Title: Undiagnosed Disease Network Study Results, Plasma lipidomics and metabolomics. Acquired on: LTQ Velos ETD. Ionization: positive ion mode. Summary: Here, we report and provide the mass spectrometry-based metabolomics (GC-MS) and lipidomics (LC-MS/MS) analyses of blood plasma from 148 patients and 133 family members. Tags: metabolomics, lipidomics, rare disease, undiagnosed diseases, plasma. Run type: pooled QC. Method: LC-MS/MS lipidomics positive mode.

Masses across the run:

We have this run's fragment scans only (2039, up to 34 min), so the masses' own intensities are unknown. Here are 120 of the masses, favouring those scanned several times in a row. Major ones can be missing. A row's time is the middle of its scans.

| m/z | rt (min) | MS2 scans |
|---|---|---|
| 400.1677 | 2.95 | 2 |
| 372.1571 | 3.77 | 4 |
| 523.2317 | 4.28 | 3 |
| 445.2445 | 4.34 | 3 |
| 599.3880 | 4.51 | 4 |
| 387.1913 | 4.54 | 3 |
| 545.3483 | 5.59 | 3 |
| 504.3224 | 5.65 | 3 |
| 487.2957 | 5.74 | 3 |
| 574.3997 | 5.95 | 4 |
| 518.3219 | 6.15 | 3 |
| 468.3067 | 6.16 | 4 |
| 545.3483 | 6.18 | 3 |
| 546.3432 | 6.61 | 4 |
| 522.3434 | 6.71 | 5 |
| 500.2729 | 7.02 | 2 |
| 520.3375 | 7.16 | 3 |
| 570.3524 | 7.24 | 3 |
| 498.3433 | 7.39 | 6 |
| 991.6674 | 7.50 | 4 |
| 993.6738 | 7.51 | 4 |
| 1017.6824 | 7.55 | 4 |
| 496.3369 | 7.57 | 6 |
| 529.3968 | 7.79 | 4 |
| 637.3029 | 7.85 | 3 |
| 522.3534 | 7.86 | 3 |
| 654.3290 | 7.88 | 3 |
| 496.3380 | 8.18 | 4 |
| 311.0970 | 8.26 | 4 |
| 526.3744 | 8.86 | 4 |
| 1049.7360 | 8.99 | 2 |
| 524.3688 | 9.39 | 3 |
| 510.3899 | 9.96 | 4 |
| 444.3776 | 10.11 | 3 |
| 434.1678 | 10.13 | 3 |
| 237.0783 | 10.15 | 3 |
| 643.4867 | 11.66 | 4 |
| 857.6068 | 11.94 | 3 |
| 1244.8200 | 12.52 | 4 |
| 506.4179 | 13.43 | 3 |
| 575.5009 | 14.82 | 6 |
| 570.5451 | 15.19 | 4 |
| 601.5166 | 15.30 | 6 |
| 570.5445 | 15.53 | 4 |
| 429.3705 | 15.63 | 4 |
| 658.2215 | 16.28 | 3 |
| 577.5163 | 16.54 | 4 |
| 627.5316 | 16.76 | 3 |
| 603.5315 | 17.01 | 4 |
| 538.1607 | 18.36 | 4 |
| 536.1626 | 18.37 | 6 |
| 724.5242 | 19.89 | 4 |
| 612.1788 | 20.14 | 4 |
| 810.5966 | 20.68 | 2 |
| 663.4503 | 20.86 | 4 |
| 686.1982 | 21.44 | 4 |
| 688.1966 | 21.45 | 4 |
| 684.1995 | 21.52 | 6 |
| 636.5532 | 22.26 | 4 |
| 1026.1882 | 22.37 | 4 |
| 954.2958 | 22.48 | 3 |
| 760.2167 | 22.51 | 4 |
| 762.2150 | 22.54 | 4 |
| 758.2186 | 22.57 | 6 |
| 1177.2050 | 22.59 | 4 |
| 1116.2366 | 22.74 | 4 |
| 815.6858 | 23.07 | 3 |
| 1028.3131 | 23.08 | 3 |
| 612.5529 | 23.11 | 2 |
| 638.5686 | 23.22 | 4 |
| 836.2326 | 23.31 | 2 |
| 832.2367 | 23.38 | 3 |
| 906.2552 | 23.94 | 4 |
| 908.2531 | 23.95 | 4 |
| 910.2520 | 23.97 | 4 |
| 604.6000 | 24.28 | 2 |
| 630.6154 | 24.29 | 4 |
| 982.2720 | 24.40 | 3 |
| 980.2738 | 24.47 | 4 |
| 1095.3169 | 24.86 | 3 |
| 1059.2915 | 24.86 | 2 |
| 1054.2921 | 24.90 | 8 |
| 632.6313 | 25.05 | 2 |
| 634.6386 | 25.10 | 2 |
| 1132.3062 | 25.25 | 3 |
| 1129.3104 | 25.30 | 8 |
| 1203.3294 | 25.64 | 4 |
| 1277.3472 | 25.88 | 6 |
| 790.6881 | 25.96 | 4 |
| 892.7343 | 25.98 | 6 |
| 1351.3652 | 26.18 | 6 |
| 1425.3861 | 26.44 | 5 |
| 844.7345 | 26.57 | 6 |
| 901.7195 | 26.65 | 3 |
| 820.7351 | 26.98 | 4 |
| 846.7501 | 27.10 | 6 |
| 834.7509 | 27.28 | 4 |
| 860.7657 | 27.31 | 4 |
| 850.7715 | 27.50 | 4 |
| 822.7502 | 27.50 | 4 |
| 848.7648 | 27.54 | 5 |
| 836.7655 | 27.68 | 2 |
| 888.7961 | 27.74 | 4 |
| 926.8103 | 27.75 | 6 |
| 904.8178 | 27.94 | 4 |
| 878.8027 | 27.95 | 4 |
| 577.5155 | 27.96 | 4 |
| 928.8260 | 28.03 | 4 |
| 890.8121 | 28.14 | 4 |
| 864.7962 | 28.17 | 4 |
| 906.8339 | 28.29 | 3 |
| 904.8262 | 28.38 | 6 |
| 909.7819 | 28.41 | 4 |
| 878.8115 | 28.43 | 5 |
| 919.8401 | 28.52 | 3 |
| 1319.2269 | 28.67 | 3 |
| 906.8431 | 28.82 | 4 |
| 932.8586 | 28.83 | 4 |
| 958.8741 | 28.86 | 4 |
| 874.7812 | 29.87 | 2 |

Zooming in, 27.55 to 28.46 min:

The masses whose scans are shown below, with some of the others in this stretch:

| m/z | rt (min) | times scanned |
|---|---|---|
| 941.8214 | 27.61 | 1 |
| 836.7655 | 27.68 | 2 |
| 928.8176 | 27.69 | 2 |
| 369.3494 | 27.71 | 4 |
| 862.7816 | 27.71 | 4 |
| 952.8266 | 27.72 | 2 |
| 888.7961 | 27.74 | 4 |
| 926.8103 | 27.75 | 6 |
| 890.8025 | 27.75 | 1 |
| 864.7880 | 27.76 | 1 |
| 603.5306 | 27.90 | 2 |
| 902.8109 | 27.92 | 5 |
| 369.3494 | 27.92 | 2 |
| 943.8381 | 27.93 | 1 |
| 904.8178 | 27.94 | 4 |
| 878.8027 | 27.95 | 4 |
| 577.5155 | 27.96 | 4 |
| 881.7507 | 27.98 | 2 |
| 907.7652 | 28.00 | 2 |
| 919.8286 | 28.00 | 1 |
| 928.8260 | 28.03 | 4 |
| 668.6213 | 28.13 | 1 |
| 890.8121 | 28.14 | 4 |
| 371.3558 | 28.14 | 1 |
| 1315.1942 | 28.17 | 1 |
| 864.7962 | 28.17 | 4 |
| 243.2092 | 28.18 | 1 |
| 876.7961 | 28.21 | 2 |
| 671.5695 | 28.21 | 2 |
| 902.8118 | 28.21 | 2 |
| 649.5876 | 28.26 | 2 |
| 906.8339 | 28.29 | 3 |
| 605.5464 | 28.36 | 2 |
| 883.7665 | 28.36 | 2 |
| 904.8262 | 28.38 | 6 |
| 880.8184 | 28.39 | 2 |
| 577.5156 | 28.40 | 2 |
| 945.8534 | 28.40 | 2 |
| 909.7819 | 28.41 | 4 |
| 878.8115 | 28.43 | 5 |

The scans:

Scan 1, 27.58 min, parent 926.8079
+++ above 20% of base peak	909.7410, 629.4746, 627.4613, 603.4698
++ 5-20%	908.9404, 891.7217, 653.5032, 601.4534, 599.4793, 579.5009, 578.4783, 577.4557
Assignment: Tentative composition C59H108NO6+. This scan alone may not settle the call. Some main peaks are unassigned, so the spectrum may be mixed.

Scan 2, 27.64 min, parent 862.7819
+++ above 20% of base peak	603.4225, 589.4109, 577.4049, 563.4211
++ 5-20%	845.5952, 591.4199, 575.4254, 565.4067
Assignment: Tentative composition C54H104NO6+. This scan alone may not settle the call. Some main peaks are unassigned, so the spectrum may be mixed.

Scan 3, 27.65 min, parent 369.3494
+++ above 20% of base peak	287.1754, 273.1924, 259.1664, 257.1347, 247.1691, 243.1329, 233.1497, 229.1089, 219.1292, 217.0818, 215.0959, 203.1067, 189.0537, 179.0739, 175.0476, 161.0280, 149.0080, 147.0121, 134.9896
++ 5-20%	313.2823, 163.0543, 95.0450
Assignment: The ion is C27H45+. This scan alone may not settle the call. Some main peaks are unassigned, so the spectrum may be mixed.

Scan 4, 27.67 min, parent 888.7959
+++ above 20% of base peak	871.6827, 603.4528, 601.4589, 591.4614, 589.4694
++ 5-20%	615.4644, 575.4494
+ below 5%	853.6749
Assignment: Tentative composition C56H106NO6+. This scan alone may not settle the call.
Peak formulas, by exact mass:
- 591.4614: C36H63O6+
- 589.4694: C36H63NO5+•

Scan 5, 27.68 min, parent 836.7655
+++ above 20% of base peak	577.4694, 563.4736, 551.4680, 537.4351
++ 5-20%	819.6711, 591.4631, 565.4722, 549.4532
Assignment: The ion is C52H102NO6+. This scan alone may not settle the call. Some main peaks are unassigned, so the spectrum may be mixed.

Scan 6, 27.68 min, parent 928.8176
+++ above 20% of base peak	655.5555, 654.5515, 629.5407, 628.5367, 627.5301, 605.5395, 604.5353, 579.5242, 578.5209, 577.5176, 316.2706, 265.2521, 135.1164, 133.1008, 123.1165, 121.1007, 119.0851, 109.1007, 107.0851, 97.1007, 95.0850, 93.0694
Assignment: The ion is C59H108NO6+. Class: Glycerolipids. What was isolated is the M+2 isotope of that ion.

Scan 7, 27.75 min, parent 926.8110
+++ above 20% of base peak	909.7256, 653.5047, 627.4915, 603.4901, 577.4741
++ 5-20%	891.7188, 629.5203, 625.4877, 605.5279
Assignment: The ion is C59H108NO6+. This scan alone may not settle the call. Some main peaks are unassigned, so the spectrum may be mixed.

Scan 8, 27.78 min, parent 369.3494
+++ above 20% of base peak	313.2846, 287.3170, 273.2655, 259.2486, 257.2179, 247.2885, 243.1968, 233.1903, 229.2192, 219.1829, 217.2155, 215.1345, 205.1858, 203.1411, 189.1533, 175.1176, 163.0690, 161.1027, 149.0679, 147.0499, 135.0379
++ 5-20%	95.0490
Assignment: The ion is C27H45+. This scan alone may not settle the call. Some main peaks are unassigned, so the spectrum may be mixed.

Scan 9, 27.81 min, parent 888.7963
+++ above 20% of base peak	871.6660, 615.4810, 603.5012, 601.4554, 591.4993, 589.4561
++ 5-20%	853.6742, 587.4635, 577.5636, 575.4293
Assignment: Tentative composition C56H106NO6+. Some main peaks are unassigned, so the spectrum may be mixed.

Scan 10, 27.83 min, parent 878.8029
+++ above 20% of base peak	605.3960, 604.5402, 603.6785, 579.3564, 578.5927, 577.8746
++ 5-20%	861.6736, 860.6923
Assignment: Tentative composition C55H106NO6+. What was isolated is the M+2 isotope of that ion.

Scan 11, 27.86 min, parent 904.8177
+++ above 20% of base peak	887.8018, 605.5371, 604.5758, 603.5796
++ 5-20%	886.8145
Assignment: Tentative composition C57H108NO6+. Class: Glycerolipids. What was isolated is the M+2 isotope of that ion.

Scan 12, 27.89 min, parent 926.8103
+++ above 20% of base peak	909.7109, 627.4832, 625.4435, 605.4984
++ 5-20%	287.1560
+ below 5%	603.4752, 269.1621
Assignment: Tentative composition C59H108NO6+.
Peak formulas, by exact mass:
- 627.4832: C39H65NO5+•
- 605.4984: C37H67NO5+•

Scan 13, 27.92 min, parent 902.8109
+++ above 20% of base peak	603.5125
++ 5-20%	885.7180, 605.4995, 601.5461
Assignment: Tentative composition C57H108NO6+. This scan alone may not settle the call. Some main peaks are unassigned, so the spectrum may be mixed.

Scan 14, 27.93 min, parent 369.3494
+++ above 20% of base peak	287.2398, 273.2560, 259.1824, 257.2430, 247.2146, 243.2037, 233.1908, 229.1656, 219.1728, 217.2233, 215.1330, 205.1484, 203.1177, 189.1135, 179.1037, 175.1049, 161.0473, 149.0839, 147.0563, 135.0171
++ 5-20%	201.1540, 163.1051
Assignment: Tentative composition C27H45+. This scan alone may not settle the call. Some main peaks are unassigned, so the spectrum may be mixed.

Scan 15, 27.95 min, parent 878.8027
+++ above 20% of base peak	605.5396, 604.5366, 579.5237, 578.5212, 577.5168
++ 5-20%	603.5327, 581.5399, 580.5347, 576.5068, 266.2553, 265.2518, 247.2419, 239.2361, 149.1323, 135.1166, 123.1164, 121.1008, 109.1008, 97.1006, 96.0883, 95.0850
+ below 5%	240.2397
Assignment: Tentative composition C55H106NO6+. What was isolated is the M+2 isotope of that ion.

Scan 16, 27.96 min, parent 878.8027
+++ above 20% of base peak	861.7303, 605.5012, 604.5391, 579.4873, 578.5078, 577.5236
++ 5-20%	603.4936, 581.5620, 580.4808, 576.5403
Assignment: Tentative composition C55H106NO6+. What was isolated is the M+2 isotope of that ion.

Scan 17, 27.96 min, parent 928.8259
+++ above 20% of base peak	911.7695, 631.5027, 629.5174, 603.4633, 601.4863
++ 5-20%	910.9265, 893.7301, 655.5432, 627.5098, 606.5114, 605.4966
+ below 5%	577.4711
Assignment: Tentative composition C59H110NO6+.

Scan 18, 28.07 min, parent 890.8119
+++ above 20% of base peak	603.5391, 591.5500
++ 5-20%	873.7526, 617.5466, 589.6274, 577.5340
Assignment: Tentative composition C56H108NO6+.

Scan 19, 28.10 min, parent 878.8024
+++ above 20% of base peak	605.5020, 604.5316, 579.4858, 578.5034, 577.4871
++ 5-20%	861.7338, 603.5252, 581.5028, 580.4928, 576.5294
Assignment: The ion is C55H106NO6+. What was isolated is the M+2 isotope of that ion.

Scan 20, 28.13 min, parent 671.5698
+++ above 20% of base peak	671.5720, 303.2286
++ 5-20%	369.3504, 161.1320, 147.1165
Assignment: Level 3: C45H76O2 | [M+Na]+ | CE 18:2 or isomer. Compound class: cholesteryl ester.
Peak formulas, by exact mass:
- 671.5720: C45H76NaO2+ precursor
- 369.3504: C27H45+
- 303.2286: C18H32NaO2+
- 161.1320: C12H17+

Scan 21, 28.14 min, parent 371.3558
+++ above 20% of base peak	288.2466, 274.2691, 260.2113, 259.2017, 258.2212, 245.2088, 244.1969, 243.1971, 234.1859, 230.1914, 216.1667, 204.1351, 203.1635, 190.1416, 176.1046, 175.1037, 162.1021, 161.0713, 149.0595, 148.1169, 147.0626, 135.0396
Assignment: Tentative composition C27H45+. What was isolated is the M+2 isotope of that ion.

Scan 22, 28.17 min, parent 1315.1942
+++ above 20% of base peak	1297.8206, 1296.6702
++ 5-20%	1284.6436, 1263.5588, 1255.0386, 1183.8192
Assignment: The ion is C90H156NO4+. Another ion of the same compound would help confirm this. Some main peaks are unassigned, so the spectrum may be mixed.

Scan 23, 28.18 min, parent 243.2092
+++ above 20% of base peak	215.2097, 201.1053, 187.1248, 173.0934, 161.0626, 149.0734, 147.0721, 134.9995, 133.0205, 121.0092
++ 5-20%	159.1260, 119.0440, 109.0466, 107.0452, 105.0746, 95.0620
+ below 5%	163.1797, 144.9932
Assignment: The ion is C18H27+. This scan alone may not settle the call. Some main peaks are unassigned, so the spectrum may be mixed.

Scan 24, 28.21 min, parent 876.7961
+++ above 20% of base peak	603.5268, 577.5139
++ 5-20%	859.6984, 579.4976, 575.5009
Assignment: The ion is C55H106NO6+. This scan alone may not settle the call.

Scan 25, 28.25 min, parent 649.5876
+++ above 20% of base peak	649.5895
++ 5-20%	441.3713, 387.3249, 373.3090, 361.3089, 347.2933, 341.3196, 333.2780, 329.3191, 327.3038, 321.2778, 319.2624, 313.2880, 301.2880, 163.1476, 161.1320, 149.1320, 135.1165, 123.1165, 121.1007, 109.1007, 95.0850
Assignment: Appears at about the same time as scan 20, and together they fit one molecule, C45H76O2, as [M+Na]+ there and [M+H]+ here. A weak lead: CE 18:2, C45H76O2, [M+H]+.
Peak formulas, by exact mass:
- 649.5895: C45H77O2+ precursor
- 441.3713: C30H49O2+
- 387.3249: C26H43O2+
- 373.3090: C25H41O2+
- 361.3089: C24H41O2+
- 347.2933: C23H39O2+
- 341.3196: C25H41+
- 333.2780: C22H37O2+
- 329.3191: C24H41+
- 327.3038: C24H39+
- 321.2778: C21H37O2+
- 319.2624: C21H35O2+
- 313.2880: C23H37+
- 301.2880: C22H37+
- 163.1476: C12H19+
- 161.1320: C12H17+
- 149.1320: C11H17+
- 135.1165: C10H15+
- 123.1165: C9H15+
- 121.1007: C9H13+
- 109.1007: C8H13+
- 95.0850: C7H11+

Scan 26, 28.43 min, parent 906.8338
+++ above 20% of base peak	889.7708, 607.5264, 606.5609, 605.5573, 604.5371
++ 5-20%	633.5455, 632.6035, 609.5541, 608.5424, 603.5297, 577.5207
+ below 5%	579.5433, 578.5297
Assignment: Tentative composition C57H110NO6+. What was isolated is the M+2 isotope of that ion.

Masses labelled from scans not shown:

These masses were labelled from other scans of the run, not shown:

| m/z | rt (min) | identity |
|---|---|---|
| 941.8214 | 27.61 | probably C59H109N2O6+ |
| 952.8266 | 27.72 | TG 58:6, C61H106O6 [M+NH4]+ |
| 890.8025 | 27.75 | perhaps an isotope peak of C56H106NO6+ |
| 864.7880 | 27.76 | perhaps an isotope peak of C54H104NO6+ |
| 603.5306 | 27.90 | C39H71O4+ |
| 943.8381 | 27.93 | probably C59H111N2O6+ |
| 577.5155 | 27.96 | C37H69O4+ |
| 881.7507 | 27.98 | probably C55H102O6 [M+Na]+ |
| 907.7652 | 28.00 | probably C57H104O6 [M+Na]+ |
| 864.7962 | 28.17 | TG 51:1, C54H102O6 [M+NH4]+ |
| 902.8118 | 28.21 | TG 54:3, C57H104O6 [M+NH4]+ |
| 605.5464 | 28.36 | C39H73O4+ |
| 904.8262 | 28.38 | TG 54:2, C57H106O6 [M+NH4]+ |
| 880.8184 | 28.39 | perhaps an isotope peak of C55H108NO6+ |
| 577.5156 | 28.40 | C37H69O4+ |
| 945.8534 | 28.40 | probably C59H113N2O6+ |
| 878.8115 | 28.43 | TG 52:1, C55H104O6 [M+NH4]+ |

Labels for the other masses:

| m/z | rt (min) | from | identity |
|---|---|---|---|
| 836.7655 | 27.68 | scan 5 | probably C52H102NO6+ (the spectrum may be mixed) |
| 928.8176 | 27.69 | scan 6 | perhaps an isotope peak of C59H108NO6+ |
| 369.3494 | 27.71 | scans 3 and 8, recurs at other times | probably C27H45+ (the spectrum may be mixed) (perhaps background, or a peak's tail) |
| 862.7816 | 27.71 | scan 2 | tentatively C54H104NO6+ (the spectrum may be mixed) |
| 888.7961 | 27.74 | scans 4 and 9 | tentatively C56H106NO6+ |
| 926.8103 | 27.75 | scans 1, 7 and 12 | tentatively C59H108NO6+ (the spectrum may be mixed) |
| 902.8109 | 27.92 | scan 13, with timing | probably [M+NH4]+ of the molecule that gives 907.7652 (C57H104O6) |
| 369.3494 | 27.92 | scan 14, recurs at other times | tentatively C27H45+ (the spectrum may be mixed) (perhaps background, or a peak's tail) |
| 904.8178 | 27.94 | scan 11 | perhaps an isotope peak of C57H108NO6+ |
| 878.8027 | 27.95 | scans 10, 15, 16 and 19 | perhaps an isotope peak of C55H106NO6+ |
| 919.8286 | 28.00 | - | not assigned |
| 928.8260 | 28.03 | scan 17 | tentatively C59H110NO6+ |
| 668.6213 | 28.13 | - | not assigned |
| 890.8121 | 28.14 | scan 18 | tentatively C56H108NO6+ |
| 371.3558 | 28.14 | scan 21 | perhaps an isotope peak of C27H45+ |
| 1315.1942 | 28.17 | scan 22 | probably C90H156NO4+ (the spectrum may be mixed) |
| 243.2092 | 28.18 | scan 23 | probably C18H27+ (the spectrum may be mixed) |
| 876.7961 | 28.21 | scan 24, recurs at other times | probably C55H106NO6+ (perhaps background, or a peak's tail) |
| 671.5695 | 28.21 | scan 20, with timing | probably [M+Na]+ of the molecule that gives 649.5876 (tentatively CE 18:2) |
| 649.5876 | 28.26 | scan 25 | tentatively CE 18:2, C45H76O2 [M+H]+ |
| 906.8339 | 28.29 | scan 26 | perhaps an isotope peak of C57H110NO6+ |
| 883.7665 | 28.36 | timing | probably [M+Na]+ of the molecule that gives 878.8115 (TG 52:1) |
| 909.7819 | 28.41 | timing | probably [M+Na]+ of the molecule that gives 904.8262 (TG 54:2) |

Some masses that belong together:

- At 28.00 min, 2 masses probably come from one molecule, C57H104O6: 907.7652 [M+Na]+ and 902.8109 [M+NH4]+.
- At 28.26 min, 2 masses probably come from one molecule, tentatively CE 18:2 (C45H76O2): 649.5876 [M+H]+ and 671.5695 [M+Na]+.
- At 28.38 min, 2 masses probably come from one molecule, TG 54:2 (C57H106O6): 904.8262 [M+NH4]+ and 909.7819 [M+Na]+.
- At 28.43 min, 2 masses probably come from one molecule, TG 52:1 (C55H104O6): 878.8115 [M+NH4]+ and 883.7665 [M+Na]+.